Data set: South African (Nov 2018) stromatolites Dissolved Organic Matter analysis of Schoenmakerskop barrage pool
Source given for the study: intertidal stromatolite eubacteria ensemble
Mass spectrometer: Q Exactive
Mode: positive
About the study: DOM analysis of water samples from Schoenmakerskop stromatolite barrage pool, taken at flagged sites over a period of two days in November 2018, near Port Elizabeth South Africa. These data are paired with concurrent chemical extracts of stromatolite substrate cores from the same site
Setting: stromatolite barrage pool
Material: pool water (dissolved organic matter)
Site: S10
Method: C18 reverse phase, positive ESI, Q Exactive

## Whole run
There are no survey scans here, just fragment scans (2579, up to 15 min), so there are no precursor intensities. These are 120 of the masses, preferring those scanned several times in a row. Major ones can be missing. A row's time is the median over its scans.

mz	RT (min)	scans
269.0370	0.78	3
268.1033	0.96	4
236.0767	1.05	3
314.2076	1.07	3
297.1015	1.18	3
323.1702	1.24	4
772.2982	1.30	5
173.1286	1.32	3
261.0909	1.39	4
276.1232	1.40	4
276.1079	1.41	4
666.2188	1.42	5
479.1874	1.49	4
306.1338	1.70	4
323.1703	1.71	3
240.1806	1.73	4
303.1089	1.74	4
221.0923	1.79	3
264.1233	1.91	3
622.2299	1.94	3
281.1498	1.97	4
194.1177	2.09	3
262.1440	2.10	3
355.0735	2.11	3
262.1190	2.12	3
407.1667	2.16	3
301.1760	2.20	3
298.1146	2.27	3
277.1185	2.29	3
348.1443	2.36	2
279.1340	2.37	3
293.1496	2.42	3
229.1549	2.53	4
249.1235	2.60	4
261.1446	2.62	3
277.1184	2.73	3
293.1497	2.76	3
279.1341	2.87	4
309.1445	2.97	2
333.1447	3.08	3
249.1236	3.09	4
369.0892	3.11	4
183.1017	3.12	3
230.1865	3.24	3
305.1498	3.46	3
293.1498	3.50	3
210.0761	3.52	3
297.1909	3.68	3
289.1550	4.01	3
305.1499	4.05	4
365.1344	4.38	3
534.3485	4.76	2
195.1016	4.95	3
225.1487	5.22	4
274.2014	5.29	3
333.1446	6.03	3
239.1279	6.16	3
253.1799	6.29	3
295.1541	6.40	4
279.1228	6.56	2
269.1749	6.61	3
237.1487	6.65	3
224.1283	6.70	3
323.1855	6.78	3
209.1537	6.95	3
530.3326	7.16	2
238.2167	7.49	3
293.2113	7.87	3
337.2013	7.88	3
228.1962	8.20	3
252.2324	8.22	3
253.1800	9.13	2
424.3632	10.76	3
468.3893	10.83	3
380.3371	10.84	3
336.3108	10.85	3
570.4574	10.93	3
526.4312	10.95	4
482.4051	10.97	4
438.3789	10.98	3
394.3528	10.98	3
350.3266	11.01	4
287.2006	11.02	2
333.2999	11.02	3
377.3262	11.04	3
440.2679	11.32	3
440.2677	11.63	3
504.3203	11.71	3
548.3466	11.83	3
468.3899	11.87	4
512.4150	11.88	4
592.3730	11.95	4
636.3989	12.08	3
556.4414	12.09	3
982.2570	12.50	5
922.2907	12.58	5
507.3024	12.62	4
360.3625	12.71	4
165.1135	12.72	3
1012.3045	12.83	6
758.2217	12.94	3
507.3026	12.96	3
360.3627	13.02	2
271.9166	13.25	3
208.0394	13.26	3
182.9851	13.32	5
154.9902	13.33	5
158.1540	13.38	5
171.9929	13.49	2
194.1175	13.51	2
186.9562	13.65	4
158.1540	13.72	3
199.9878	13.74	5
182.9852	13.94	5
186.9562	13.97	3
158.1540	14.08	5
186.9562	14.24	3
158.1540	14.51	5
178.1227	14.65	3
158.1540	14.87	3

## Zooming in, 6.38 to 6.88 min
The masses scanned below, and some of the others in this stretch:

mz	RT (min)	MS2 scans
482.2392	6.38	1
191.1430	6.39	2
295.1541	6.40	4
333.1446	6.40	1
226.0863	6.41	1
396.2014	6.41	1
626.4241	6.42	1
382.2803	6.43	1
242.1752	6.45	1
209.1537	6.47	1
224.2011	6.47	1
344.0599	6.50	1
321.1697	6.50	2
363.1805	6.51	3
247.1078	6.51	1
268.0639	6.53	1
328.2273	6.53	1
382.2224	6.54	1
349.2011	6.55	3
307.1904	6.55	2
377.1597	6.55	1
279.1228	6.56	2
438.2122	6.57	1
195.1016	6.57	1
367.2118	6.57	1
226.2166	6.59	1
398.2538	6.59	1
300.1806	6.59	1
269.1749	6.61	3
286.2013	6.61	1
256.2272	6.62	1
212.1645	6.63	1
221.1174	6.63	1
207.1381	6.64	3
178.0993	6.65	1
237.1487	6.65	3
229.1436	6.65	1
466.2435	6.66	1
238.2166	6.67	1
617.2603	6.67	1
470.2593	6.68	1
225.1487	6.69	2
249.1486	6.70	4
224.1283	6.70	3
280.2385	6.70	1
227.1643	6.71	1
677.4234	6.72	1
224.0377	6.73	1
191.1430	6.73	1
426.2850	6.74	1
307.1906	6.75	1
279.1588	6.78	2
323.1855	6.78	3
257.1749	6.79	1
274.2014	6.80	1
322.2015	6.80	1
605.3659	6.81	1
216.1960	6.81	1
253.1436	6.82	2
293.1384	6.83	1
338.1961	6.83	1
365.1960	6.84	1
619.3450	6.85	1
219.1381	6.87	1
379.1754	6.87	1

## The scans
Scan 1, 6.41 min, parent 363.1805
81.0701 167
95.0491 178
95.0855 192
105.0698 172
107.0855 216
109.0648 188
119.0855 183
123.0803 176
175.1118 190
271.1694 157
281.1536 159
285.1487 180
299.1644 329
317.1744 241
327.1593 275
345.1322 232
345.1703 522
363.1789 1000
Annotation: Ion formula C20H27O6+; adduct and structure open. (p = 1.00).
Fragment ions:
  81.0701 C6H9+
  95.0491 C6H7O+
  95.0855 C7H11+
  105.0698 C8H9+
  107.0855 C8H11+
  109.0648 C7H9O+
  119.0855 C9H11+
  123.0803 C8H11O+
  175.1118 C12H15O+
  271.1694 C18H23O2+ (loss of C2H4O4)
  281.1536 C19H21O2+
  285.1487 C18H21O3+ (loss of C2H6O3)
  299.1644 C19H23O3+ (loss of CH2O2 + H2O)
  317.1744 C19H25O4+ (loss of CH2O2)
  327.1593 C20H23O4+ (loss of 2 H2O)
  345.1703 C20H25O5+ (loss of H2O)
  363.1789 precursor

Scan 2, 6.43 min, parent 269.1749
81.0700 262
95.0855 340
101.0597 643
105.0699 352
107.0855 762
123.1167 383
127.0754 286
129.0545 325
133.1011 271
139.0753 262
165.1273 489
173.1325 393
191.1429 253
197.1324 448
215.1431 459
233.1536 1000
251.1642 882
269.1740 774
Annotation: Ion formula C15H25O4+; adduct and structure open. (p = 1.00).
Fragment ions:
  81.0700 C6H9+
  95.0855 C7H11+
  101.0597 C5H9O2+
  105.0699 C8H9+
  107.0855 C8H11+
  123.1167 C9H15+
  127.0754 C7H11O2+
  129.0545 C6H9O3+
  133.1011 C10H13+
  139.0753 C8H11O2+
  165.1273 C11H17O+
  173.1325 C13H17+
  191.1429 C13H19O+ (loss of C2H6O3)
  197.1324 C15H17+
  215.1431 C15H19O+ (loss of 3 H2O)
  233.1536 C15H21O2+ (loss of 2 H2O)
  251.1642 C15H23O3+ (loss of H2O)
  269.1740 precursor

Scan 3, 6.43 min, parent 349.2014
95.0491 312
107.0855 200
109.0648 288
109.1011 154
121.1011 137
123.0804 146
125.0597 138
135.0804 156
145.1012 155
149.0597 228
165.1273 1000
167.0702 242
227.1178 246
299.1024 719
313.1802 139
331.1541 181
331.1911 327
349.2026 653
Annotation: Ion formula C20H29O5+; adduct and structure open. (p = 1.00).
Fragment ions:
  95.0491 C6H7O+
  107.0855 C8H11+
  109.0648 C7H9O+
  109.1011 C8H13+
  123.0804 C8H11O+
  125.0597 C7H9O2+
  135.0804 C9H11O+
  145.1012 C11H13+
  149.0597 C9H9O2+
  165.1273 C11H17O+
  167.0702 C9H11O3+
  313.1802 C20H25O3+ (loss of 2 H2O)
  331.1911 C20H27O4+ (loss of H2O)
  349.2026 precursor

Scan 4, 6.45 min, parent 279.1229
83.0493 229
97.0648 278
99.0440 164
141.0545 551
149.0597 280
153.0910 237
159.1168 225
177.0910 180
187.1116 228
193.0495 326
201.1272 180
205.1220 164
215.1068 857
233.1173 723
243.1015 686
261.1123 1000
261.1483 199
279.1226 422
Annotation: Ion formula C15H19O5+; adduct and structure open. (p = 1.00).
Fragment ions:
  83.0493 C5H7O+
  97.0648 C6H9O+
  99.0440 C5H7O2+
  141.0545 C7H9O3+
  149.0597 C9H9O2+
  153.0910 C9H13O2+
  159.1168 C12H15+
  177.0910 C11H13O2+
  187.1116 C13H15O+ (loss of C2H4O4)
  193.0495 C10H9O4+ (loss of C5H10O)
  201.1272 C14H17O+ (loss of CH2O4)
  205.1220 C13H17O2+ (loss of C2H2O3)
  215.1068 C14H15O2+ (loss of CH2O2 + H2O)
  233.1173 C14H17O3+ (loss of CH2O2)
  243.1015 C15H15O3+ (loss of 2 H2O)
  261.1123 C15H17O4+ (loss of H2O)
  279.1226 precursor

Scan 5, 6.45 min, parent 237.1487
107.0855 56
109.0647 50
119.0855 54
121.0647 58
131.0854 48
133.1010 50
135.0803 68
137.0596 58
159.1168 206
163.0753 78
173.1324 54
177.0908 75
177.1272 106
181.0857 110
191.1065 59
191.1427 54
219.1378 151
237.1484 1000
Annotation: Ion formula C14H21O3+; adduct and structure open. (p = 1.00).
Fragment ions:
  107.0855 C8H11+
  109.0647 C7H9O+
  119.0855 C9H11+
  121.0647 C8H9O+
  131.0854 C10H11+
  133.1010 C10H13+
  135.0803 C9H11O+
  137.0596 C8H9O2+
  159.1168 C12H15+ (loss of C2H6O3)
  163.0753 C10H11O2+ (loss of C4H10O)
  173.1324 C13H17+ (loss of CH2O2 + H2O)
  177.0908 C11H13O2+ (loss of C3H8O)
  177.1272 C12H17O+ (loss of C2H4O2)
  181.0857 C10H13O3+ (loss of C4H8)
  191.1065 C12H15O2+ (loss of C2H6O)
  191.1427 C13H19O+ (loss of CH2O2)
  219.1378 C14H19O2+ (loss of H2O)
  237.1484 precursor

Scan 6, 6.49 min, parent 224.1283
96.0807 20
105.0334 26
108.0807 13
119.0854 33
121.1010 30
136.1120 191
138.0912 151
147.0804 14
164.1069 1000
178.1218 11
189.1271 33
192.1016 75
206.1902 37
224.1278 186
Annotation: Ion formula C12H18NO3+; adduct and structure open. (p = 1.00).
Fragment ions:
  136.1120 C9H14N+ (loss of C3H4O3)
  138.0912 C8H12NO+ (loss of C4H6O2)
  164.1069 C10H14NO+ (loss of C2H4O2)
  192.1016 C11H14NO2+ (loss of CH4O)
  224.1278 precursor

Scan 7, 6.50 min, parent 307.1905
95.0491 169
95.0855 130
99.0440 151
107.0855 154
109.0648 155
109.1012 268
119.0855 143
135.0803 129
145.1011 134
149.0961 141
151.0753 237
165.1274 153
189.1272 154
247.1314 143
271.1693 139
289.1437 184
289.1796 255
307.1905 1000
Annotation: Ion formula C18H27O4+; adduct and structure open. (p = 1.00).
Fragment ions:
  95.0491 C6H7O+
  95.0855 C7H11+
  99.0440 C5H7O2+
  107.0855 C8H11+
  109.0648 C7H9O+
  109.1012 C8H13+
  119.0855 C9H11+
  135.0803 C9H11O+
  145.1011 C11H13+
  149.0961 C10H13O+
  151.0753 C9H11O2+
  165.1274 C11H17O+
  189.1272 C13H17O+
  271.1693 C18H23O2+ (loss of 2 H2O)
  289.1796 C18H25O3+ (loss of H2O)
  307.1905 precursor

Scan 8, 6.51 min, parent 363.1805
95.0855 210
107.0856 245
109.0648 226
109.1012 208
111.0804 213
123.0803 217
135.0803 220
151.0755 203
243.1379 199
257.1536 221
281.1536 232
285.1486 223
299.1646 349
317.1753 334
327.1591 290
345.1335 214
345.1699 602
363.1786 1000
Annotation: Likely formula C20H26O6 ([M+H]+, ion C20H27O6+). (p = 0.87).
Fragment ions:
  95.0855 C7H11+
  107.0856 C8H11+
  109.0648 C7H9O+
  109.1012 C8H13+
  111.0804 C7H11O+
  123.0803 C8H11O+
  135.0803 C9H11O+
  151.0755 C9H11O2+
  243.1379 C16H19O2+
  257.1536 C17H21O2+
  281.1536 C19H21O2+
  285.1486 C18H21O3+ (loss of C2H6O3)
  299.1646 C19H23O3+ (loss of CH2O2 + H2O)
  317.1753 C19H25O4+ (loss of CH2O2)
  327.1591 C20H23O4+ (loss of 2 H2O)
  345.1699 C20H25O5+ (loss of H2O)
  363.1786 precursor

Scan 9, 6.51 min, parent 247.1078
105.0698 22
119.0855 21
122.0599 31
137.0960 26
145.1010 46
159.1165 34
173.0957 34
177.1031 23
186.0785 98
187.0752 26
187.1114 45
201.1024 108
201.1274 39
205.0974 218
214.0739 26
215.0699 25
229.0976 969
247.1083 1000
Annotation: Likely formula C13H14N2O3 ([M+H]+, ion C13H15N2O3+). (p = 0.98).
Fragment ions:
  145.1010 C11H13+
  186.0785 C11H10N2O+•
  201.1024 C12H13N2O+ (loss of CH2O2)
  205.0974 C11H13N2O2+ (loss of C2H2O)
  229.0976 C13H13N2O2+ (loss of H2O)
  247.1083 precursor

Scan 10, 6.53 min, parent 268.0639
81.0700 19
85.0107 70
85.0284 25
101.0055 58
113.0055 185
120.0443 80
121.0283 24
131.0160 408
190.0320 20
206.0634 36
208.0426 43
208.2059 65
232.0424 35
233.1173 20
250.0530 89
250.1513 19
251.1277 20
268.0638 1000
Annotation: Ion formula C12H14NO4S+; adduct and structure open. (p = 0.97).
Fragment ions:
  81.0700 C6H9+
  85.0107 C4H5S+
  85.0284 C4H5O2+
  101.0055 C4H5OS+
  113.0055 C5H5OS+
  120.0443 C7H6NO+
  121.0283 C7H5O2+
  131.0160 C5H7O2S+
  190.0320 C10H8NOS+ (loss of C2H6O3)
  206.0634 C11H12NOS+ (loss of CH2O3)
  208.0426 C10H10NO2S+ (loss of C2H4O2)
  232.0424 C12H10NO2S+ (loss of 2 H2O)
  250.0530 C12H12NO3S+ (loss of H2O)
  268.0638 precursor

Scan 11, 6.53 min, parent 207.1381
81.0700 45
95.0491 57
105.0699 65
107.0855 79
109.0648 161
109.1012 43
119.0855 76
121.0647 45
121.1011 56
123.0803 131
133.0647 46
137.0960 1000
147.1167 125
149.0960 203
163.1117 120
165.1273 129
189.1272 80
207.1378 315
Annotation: Ion formula C13H19O2+; adduct and structure open. (p = 0.99).
Fragment ions:
  81.0700 C6H9+
  95.0491 C6H7O+
  105.0699 C8H9+
  107.0855 C8H11+
  109.0648 C7H9O+ (loss of C6H10O)
  109.1012 C8H13+ (loss of C5H6O2)
  119.0855 C9H11+ (loss of C4H8O2)
  121.0647 C8H9O+ (loss of C5H10O)
  123.0803 C8H11O+ (loss of C5H8O)
  133.0647 C9H9O+ (loss of C4H10O)
  137.0960 C9H13O+ (loss of C4H6O)
  147.1167 C11H15+ (loss of C2H4O2)
  149.0960 C10H13O+ (loss of C3H6O)
  163.1117 C11H15O+ (loss of C2H4O)
  165.1273 C11H17O+ (loss of C2H2O)
  189.1272 C13H17O+ (loss of H2O)
  207.1378 precursor

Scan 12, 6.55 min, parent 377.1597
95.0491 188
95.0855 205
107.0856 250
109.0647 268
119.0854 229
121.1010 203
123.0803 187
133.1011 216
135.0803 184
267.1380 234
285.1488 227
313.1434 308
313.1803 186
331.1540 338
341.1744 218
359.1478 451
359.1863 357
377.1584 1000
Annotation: Likely formula C20H24O7 ([M+H]+, ion C20H25O7+). (p = 0.76).
Fragment ions:
  95.0491 C6H7O+
  95.0855 C7H11+
  107.0856 C8H11+
  109.0647 C7H9O+
  119.0854 C9H11+
  123.0803 C8H11O+
  133.1011 C10H13+
  135.0803 C9H11O+
  267.1380 C18H19O2+
  285.1488 C18H21O3+ (loss of C2H4O4)
  313.1434 C19H21O4+ (loss of CH2O2 + H2O)
  331.1540 C19H23O5+ (loss of CH2O2)
  359.1478 C20H23O6+ (loss of H2O)
  377.1584 precursor

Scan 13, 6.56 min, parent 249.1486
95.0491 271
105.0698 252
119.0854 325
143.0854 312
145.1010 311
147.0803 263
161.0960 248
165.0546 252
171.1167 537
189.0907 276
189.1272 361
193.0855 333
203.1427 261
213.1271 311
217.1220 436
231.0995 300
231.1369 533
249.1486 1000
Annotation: Ion formula C15H21O3+; adduct and structure open. (p = 1.00).
Fragment ions:
  95.0491 C6H7O+
  105.0698 C8H9+
  119.0854 C9H11+
  143.0854 C11H11+
  145.1010 C11H13+
  147.0803 C10H11O+
  161.0960 C11H13O+ (loss of C4H8O2)
  165.0546 C9H9O3+ (loss of C6H12)
  171.1167 C13H15+ (loss of C2H6O3)
  189.0907 C12H13O2+ (loss of C3H8O)
  189.1272 C13H17O+ (loss of C2H4O2)
  193.0855 C11H13O3+ (loss of C4H8)
  203.1427 C14H19O+ (loss of CH2O2)
  213.1271 C15H17O+ (loss of 2 H2O)
  217.1220 C14H17O2+ (loss of CH4O)
  231.1369 C15H19O2+ (loss of H2O)
  249.1486 precursor

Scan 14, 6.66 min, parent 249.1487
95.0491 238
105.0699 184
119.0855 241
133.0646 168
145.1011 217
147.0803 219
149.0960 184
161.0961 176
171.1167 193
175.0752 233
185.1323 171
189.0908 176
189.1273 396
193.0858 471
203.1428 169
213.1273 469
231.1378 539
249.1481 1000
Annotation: Likely formula C15H20O3 ([M+H]+, ion C15H21O3+). (p = 0.88).
Fragment ions:
  95.0491 C6H7O+
  105.0699 C8H9+
  119.0855 C9H11+
  133.0646 C9H9O+
  145.1011 C11H13+
  147.0803 C10H11O+
  149.0960 C10H13O+
  161.0961 C11H13O+ (loss of C4H8O2)
  171.1167 C13H15+ (loss of C2H6O3)
  175.0752 C11H11O2+ (loss of C4H10O)
  185.1323 C14H17+ (loss of CH2O2 + H2O)
  189.0908 C12H13O2+ (loss of C3H8O)
  189.1273 C13H17O+ (loss of C2H4O2)
  193.0858 C11H13O3+ (loss of C4H8)
  203.1428 C14H19O+ (loss of CH2O2)
  213.1273 C15H17O+ (loss of 2 H2O)
  231.1378 C15H19O2+ (loss of H2O)
  249.1481 precursor

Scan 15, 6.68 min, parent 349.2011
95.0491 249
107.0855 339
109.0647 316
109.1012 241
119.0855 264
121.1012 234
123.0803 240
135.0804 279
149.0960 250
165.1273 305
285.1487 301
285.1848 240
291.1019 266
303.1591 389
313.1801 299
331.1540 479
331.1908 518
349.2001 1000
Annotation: Ion formula C20H29O5+; adduct and structure open. (p = 1.00).
Fragment ions:
  95.0491 C6H7O+
  107.0855 C8H11+
  109.0647 C7H9O+
  109.1012 C8H13+
  119.0855 C9H11+
  123.0803 C8H11O+
  135.0804 C9H11O+
  149.0960 C10H13O+
  165.1273 C11H17O+
  285.1487 C18H21O3+
  285.1848 C19H25O2+ (loss of CH2O2 + H2O)
  303.1591 C18H23O4+ (loss of C2H6O)
  313.1801 C20H25O3+ (loss of 2 H2O)
  331.1908 C20H27O4+ (loss of H2O)
  349.2001 precursor

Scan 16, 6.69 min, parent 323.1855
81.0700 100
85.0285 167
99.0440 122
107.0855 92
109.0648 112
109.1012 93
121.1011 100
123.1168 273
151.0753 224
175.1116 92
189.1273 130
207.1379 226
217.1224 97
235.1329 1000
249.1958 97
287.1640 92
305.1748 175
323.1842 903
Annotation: Ion formula C18H27O5+; adduct and structure open. (p = 0.97).
Fragment ions:
  81.0700 C6H9+
  85.0285 C4H5O2+
  99.0440 C5H7O2+
  107.0855 C8H11+
  109.0648 C7H9O+
  109.1012 C8H13+
  123.1168 C9H15+
  151.0753 C9H11O2+
  175.1116 C12H15O+
  189.1273 C13H17O+
  207.1379 C13H19O2+
  217.1224 C14H17O2+
  235.1329 C14H19O3+ (loss of C4H8O2)
  287.1640 C18H23O3+ (loss of 2 H2O)
  305.1748 C18H25O4+ (loss of H2O)
  323.1842 precursor

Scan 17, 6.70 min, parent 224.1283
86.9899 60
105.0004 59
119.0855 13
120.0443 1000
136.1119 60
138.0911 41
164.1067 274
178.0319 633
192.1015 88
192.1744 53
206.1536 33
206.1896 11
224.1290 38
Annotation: Ion formula C12H18NO3+; adduct and structure open. (p = 0.96).
Fragment ions:
  120.0443 C7H6NO+
  136.1119 C9H14N+ (loss of C3H4O3)
  138.0911 C8H12NO+ (loss of C4H6O2)
  164.1067 C10H14NO+ (loss of C2H4O2)
  192.1015 C11H14NO2+ (loss of CH4O)
  224.1290 precursor

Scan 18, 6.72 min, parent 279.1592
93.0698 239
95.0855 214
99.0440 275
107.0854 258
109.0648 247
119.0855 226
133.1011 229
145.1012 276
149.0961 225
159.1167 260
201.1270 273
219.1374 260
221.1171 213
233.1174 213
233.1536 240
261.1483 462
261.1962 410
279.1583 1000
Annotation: Ion formula C16H23O4+; adduct and structure open. (p = 0.99).
Fragment ions:
  93.0698 C7H9+
  95.0855 C7H11+
  99.0440 C5H7O2+
  107.0854 C8H11+
  109.0648 C7H9O+
  119.0855 C9H11+
  133.1011 C10H13+
  145.1012 C11H13+
  149.0961 C10H13O+
  159.1167 C12H15+
  201.1270 C14H17O+ (loss of C2H6O3)
  219.1374 C14H19O2+ (loss of C2H4O2)
  221.1171 C13H17O3+ (loss of C3H6O)
  233.1174 C14H17O3+ (loss of C2H6O)
  233.1536 C15H21O2+ (loss of CH2O2)
  261.1483 C16H21O3+ (loss of H2O)
  279.1583 precursor

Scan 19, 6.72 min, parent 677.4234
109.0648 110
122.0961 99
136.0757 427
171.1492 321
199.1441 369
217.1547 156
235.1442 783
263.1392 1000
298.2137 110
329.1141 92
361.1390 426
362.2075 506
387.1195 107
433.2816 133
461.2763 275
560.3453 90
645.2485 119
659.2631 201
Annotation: Small ions: 171.1492 C9H19N2O+, 136.0757 C8H10NO+, 122.0961 C8H12N+, 109.0648 C7H9O+. Commonly read as 136.0757 (tyrosine immonium), though other structures fit. Ranked ion formulas (unconfirmed): C34H57N6O8+ 0.18. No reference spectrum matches.

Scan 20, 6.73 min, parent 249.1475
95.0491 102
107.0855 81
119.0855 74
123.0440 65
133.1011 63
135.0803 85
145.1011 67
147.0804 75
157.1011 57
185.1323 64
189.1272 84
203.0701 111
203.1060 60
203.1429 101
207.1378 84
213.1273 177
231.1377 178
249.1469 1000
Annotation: Precursor loses H2O to 231.1377, 2 H2O to 213.1273, CH2O2 to 203.1429, C2H4O2 to 189.1272. Small ions: 157.1011 C12H13+, 145.1011 C11H13+, 135.0803 C9H11O+, 133.1011 C10H13+, 123.0440 C7H7O2+, 119.0855 C9H11+, 107.0855 C8H11+, 95.0491 C6H7O+. Formula: undetermined. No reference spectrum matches.

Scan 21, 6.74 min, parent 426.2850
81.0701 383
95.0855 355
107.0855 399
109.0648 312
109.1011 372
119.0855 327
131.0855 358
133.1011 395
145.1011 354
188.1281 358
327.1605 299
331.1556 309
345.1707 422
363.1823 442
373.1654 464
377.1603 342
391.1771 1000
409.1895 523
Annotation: Small ions: 145.1011 C11H13+, 133.1011 C10H13+, 131.0855 C10H11+, 119.0855 C9H11+, 109.1011 C8H13+, 109.0648 C7H9O+, 107.0855 C8H11+, 95.0855 C7H11+, 81.0701 C6H9+. Formula: undetermined. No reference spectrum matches.

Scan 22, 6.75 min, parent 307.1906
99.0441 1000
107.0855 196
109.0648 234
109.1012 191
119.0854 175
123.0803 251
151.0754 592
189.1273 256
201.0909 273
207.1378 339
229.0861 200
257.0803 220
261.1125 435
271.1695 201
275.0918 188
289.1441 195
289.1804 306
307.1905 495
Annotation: Ion formula C18H27O4+; adduct and structure open. (p = 0.99).
Fragment ions:
  99.0441 C5H7O2+
  107.0855 C8H11+
  109.0648 C7H9O+
  109.1012 C8H13+
  119.0854 C9H11+
  123.0803 C8H11O+
  151.0754 C9H11O2+
  189.1273 C13H17O+
  207.1378 C13H19O2+
  271.1695 C18H23O2+ (loss of 2 H2O)
  289.1804 C18H25O3+ (loss of H2O)
  307.1905 precursor

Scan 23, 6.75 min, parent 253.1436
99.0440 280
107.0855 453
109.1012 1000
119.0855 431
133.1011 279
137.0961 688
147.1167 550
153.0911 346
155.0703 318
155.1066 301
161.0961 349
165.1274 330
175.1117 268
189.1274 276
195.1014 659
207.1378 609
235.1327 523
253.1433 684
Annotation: Ion formula C14H21O4+; adduct and structure open. (p = 1.00).
Fragment ions:
  99.0440 C5H7O2+
  107.0855 C8H11+
  109.1012 C8H13+
  119.0855 C9H11+
  133.1011 C10H13+
  137.0961 C9H13O+
  147.1167 C11H15+
  153.0911 C9H13O2+
  155.0703 C8H11O3+ (loss of C6H10O)
  155.1066 C9H15O2+ (loss of C5H6O2)
  161.0961 C11H13O+ (loss of C3H8O3)
  165.1274 C11H17O+ (loss of C3H4O3)
  175.1117 C12H15O+ (loss of C2H6O3)
  189.1274 C13H17O+ (loss of CH2O2 + H2O)
  195.1014 C11H15O3+ (loss of C3H6O)
  207.1378 C13H19O2+ (loss of CH2O2)
  235.1327 C14H19O3+ (loss of H2O)
  253.1433 precursor

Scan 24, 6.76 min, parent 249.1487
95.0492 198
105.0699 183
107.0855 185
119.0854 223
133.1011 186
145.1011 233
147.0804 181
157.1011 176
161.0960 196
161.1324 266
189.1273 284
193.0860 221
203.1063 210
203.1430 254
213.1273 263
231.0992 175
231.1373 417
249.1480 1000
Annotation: Ion formula C15H21O3+; adduct and structure open. (p = 1.00). Class: Prenol lipids.
Fragment ions:
  95.0492 C6H7O+
  105.0699 C8H9+
  107.0855 C8H11+
  119.0854 C9H11+
  133.1011 C10H13+
  145.1011 C11H13+
  147.0804 C10H11O+
  157.1011 C12H13+ (loss of C3H8O3)
  161.0960 C11H13O+ (loss of C4H8O2)
  161.1324 C12H17+ (loss of C3H4O3)
  189.1273 C13H17O+ (loss of C2H4O2)
  193.0860 C11H13O3+ (loss of C4H8)
  203.1063 C13H15O2+ (loss of C2H6O)
  203.1430 C14H19O+ (loss of CH2O2)
  213.1273 C15H17O+ (loss of 2 H2O)
  231.1373 C15H19O2+ (loss of H2O)
  249.1480 precursor

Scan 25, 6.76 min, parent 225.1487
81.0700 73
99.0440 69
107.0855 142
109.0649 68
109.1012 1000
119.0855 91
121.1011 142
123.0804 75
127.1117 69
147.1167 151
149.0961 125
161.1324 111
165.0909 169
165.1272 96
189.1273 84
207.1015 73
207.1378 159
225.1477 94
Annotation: Ion formula C13H21O3+; adduct and structure open. (p = 1.00).
Fragment ions:
  81.0700 C6H9+
  99.0440 C5H7O2+
  107.0855 C8H11+
  109.0649 C7H9O+
  109.1012 C8H13+
  119.0855 C9H11+
  123.0804 C8H11O+
  127.1117 C8H15O+ (loss of C5H6O2)
  147.1167 C11H15+ (loss of C2H6O3)
  149.0961 C10H13O+ (loss of C3H8O2)
  161.1324 C12H17+ (loss of CH2O2 + H2O)
  165.0909 C10H13O2+ (loss of C3H8O)
  165.1272 C11H17O+ (loss of C2H4O2)
  189.1273 C13H17O+ (loss of 2 H2O)
  207.1378 C13H19O2+ (loss of H2O)
  225.1477 precursor

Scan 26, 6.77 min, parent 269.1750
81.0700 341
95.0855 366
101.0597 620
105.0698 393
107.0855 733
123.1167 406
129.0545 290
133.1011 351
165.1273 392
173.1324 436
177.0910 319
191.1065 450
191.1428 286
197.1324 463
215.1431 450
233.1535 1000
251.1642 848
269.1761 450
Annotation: Ion formula C15H25O4+; adduct and structure open. (p = 1.00).
Fragment ions:
  81.0700 C6H9+
  95.0855 C7H11+
  101.0597 C5H9O2+
  105.0698 C8H9+
  107.0855 C8H11+
  123.1167 C9H15+
  129.0545 C6H9O3+
  133.1011 C10H13+
  165.1273 C11H17O+
  173.1324 C13H17+
  191.1065 C12H15O2+
  191.1428 C13H19O+ (loss of C2H6O3)
  197.1324 C15H17+
  215.1431 C15H19O+ (loss of 3 H2O)
  233.1535 C15H21O2+ (loss of 2 H2O)
  251.1642 C15H23O3+ (loss of H2O)
  269.1761 precursor

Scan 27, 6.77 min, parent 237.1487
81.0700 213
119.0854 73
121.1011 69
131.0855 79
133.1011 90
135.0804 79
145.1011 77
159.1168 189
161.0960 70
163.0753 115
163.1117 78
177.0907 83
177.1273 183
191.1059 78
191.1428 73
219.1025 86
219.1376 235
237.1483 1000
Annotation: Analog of parthenolide (C=C1C(=O)OC2C1CCC(C)=CCCC1(C)OC21); mass difference -12.0000, -C. Likely C14H20O3, observed as [M+H]+. The scaffold is a hypothesis.
Fragment ions:
  81.0700 C6H9+
  119.0854 C9H11+
  131.0855 C10H11+
  133.1011 C10H13+
  135.0804 C9H11O+
  145.1011 C11H13+ (loss of C3H8O3)
  159.1168 C12H15+ (loss of C2H6O3)
  161.0960 C11H13O+ (loss of C3H8O2)
  163.0753 C10H11O2+ (loss of C4H10O)
  163.1117 C11H15O+ (loss of C3H6O2)
  177.0907 C11H13O2+ (loss of C3H8O)
  177.1273 C12H17O+ (loss of C2H4O2)
  191.1059 C12H15O2+ (loss of C2H6O)
  191.1428 C13H19O+ (loss of CH2O2)
  219.1376 C14H19O2+ (loss of H2O)
  237.1483 precursor

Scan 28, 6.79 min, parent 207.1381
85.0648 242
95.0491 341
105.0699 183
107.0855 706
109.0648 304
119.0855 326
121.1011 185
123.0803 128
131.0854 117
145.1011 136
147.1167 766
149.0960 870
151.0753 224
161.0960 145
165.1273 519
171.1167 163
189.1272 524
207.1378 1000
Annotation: Ion formula C13H19O2+; adduct and structure open. (p = 1.00).
Fragment ions:
  85.0648 C5H9O+
  95.0491 C6H7O+
  105.0699 C8H9+
  107.0855 C8H11+
  109.0648 C7H9O+ (loss of C6H10O)
  119.0855 C9H11+ (loss of C4H8O2)
  123.0803 C8H11O+ (loss of C5H8O)
  131.0854 C10H11+ (loss of C3H8O2)
  145.1011 C11H13+ (loss of C2H6O2)
  147.1167 C11H15+ (loss of C2H4O2)
  149.0960 C10H13O+ (loss of C3H6O)
  151.0753 C9H11O2+ (loss of C4H8)
  161.0960 C11H13O+ (loss of C2H6O)
  165.1273 C11H17O+ (loss of C2H2O)
  171.1167 C13H15+ (loss of 2 H2O)
  189.1272 C13H17O+ (loss of H2O)
  207.1378 precursor

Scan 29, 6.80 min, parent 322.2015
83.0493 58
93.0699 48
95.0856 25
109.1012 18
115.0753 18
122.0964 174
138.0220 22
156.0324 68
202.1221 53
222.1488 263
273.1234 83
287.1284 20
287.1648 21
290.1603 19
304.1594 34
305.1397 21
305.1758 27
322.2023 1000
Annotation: Likely 3-tigloyloxy-6-(2'-methylenebutyryloxy)-tropane, C=C(CC)C(=O)OC1CC2CC(OC(=O)C(C)=CC)CC1N2C or a close isomer (C18H27NO4, [M+H]+). (p = 0.71).
Fragment ions:
  83.0493 C5H7O+
  93.0699 C7H9+
  95.0856 C7H11+
  109.1012 C8H13+
  115.0753 C6H11O2+
  122.0964 C8H12N+
  202.1221 C13H16NO+
  222.1488 C13H20NO2+
  287.1648 C18H23O3+ (loss of H2O + NH3)
  322.2023 precursor

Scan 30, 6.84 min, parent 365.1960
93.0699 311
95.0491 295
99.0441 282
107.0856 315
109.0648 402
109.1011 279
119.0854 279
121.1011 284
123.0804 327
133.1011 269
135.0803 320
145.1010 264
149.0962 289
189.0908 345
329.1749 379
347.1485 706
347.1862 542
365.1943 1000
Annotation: Ion formula C20H29O6+; adduct and structure open. (p = 1.00).
Fragment ions:
  93.0699 C7H9+
  95.0491 C6H7O+
  99.0441 C5H7O2+
  107.0856 C8H11+
  109.0648 C7H9O+
  109.1011 C8H13+
  119.0854 C9H11+
  123.0804 C8H11O+
  133.1011 C10H13+
  135.0803 C9H11O+
  145.1010 C11H13+
  149.0962 C10H13O+
  189.0908 C12H13O2+
  329.1749 C20H25O4+ (loss of 2 H2O)
  347.1862 C20H27O5+ (loss of H2O)
  365.1943 precursor

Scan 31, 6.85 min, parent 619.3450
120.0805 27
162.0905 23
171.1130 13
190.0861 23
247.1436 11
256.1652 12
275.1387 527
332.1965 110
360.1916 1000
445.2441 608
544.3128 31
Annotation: Tentative composition C30H47N6O8+. (p = 0.61).
Fragment ions:
  275.1387 C15H19N2O3+
  332.1965 C18H26N3O3+
  360.1916 C19H26N3O4+
  445.2441 C23H33N4O5+

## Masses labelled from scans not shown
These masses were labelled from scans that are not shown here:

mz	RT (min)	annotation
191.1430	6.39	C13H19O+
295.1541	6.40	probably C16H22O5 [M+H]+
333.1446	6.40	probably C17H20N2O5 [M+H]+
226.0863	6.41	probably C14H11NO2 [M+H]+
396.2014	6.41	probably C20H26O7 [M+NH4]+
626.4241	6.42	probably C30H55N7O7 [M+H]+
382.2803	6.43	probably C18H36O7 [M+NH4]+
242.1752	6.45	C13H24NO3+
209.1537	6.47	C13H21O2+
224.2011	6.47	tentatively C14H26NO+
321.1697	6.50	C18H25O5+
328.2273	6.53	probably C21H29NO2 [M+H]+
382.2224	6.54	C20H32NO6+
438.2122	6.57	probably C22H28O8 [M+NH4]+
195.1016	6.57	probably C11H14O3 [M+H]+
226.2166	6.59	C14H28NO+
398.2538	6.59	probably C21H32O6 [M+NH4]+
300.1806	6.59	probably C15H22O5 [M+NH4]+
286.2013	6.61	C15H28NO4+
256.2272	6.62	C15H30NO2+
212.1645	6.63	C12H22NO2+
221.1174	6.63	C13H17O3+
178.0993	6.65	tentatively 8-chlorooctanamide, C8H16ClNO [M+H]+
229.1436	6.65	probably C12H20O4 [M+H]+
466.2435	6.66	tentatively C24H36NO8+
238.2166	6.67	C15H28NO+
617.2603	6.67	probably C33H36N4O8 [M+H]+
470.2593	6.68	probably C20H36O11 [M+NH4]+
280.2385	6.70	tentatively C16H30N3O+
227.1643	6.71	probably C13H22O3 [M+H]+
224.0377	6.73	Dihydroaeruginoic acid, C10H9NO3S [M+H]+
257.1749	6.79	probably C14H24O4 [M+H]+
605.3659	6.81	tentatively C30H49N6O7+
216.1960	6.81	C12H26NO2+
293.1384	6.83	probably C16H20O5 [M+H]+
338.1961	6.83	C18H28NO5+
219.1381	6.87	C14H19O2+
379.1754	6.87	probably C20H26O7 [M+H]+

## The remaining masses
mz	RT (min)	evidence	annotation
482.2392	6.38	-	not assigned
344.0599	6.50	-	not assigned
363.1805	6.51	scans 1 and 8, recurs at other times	probably C20H26O6 [M+H]+ (perhaps background, or a peak's tail)
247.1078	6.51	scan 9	probably C13H14N2O3 [M+H]+
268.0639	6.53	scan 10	C12H14NO4S+
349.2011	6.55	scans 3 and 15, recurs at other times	C20H29O5+ (perhaps background, or a peak's tail)
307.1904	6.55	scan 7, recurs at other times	C18H27O4+ (perhaps background, or a peak's tail)
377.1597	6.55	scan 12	probably C20H24O7 [M+H]+
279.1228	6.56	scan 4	C15H19O5+
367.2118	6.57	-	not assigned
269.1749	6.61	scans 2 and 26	C15H25O4+
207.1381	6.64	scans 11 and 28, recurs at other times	C13H19O2+ (perhaps background, or a peak's tail)
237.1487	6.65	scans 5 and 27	probably C14H20O3 [M+H]+
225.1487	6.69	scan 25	C13H21O3+
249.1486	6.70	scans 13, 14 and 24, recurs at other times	probably C15H20O3 [M+H]+ (perhaps background, or a peak's tail)
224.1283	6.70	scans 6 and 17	C12H18NO3+
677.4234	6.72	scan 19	not assigned
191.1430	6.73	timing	probably [M+H-2H2O]+ of the molecule that gives 227.1643 (C13H22O3)
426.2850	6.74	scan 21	not assigned
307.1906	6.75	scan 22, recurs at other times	C18H27O4+ (perhaps background, or a peak's tail)
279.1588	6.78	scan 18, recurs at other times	C16H23O4+ (perhaps background, or a peak's tail)
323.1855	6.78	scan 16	C18H27O5+
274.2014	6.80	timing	probably [M+NH4]+ of the molecule that gives 257.1749 (C14H24O4)
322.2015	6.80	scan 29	likely 3-tigloyloxy-6-(2'-methylenebutyryloxy)-tropane or an isomer, C18H27NO4 [M+H]+
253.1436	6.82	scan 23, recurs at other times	C14H21O4+ (perhaps background, or a peak's tail)
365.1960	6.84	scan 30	C20H29O6+
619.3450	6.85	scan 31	tentatively C30H47N6O8+

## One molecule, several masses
- At 6.71 min, 2 masses probably come from one molecule, C13H22O3: 227.1643 [M+H]+ and 191.1430 [M+H-2H2O]+.
- At 6.79 min, 2 masses probably come from one molecule, C14H24O4: 257.1749 [M+H]+ and 274.2014 [M+NH4]+.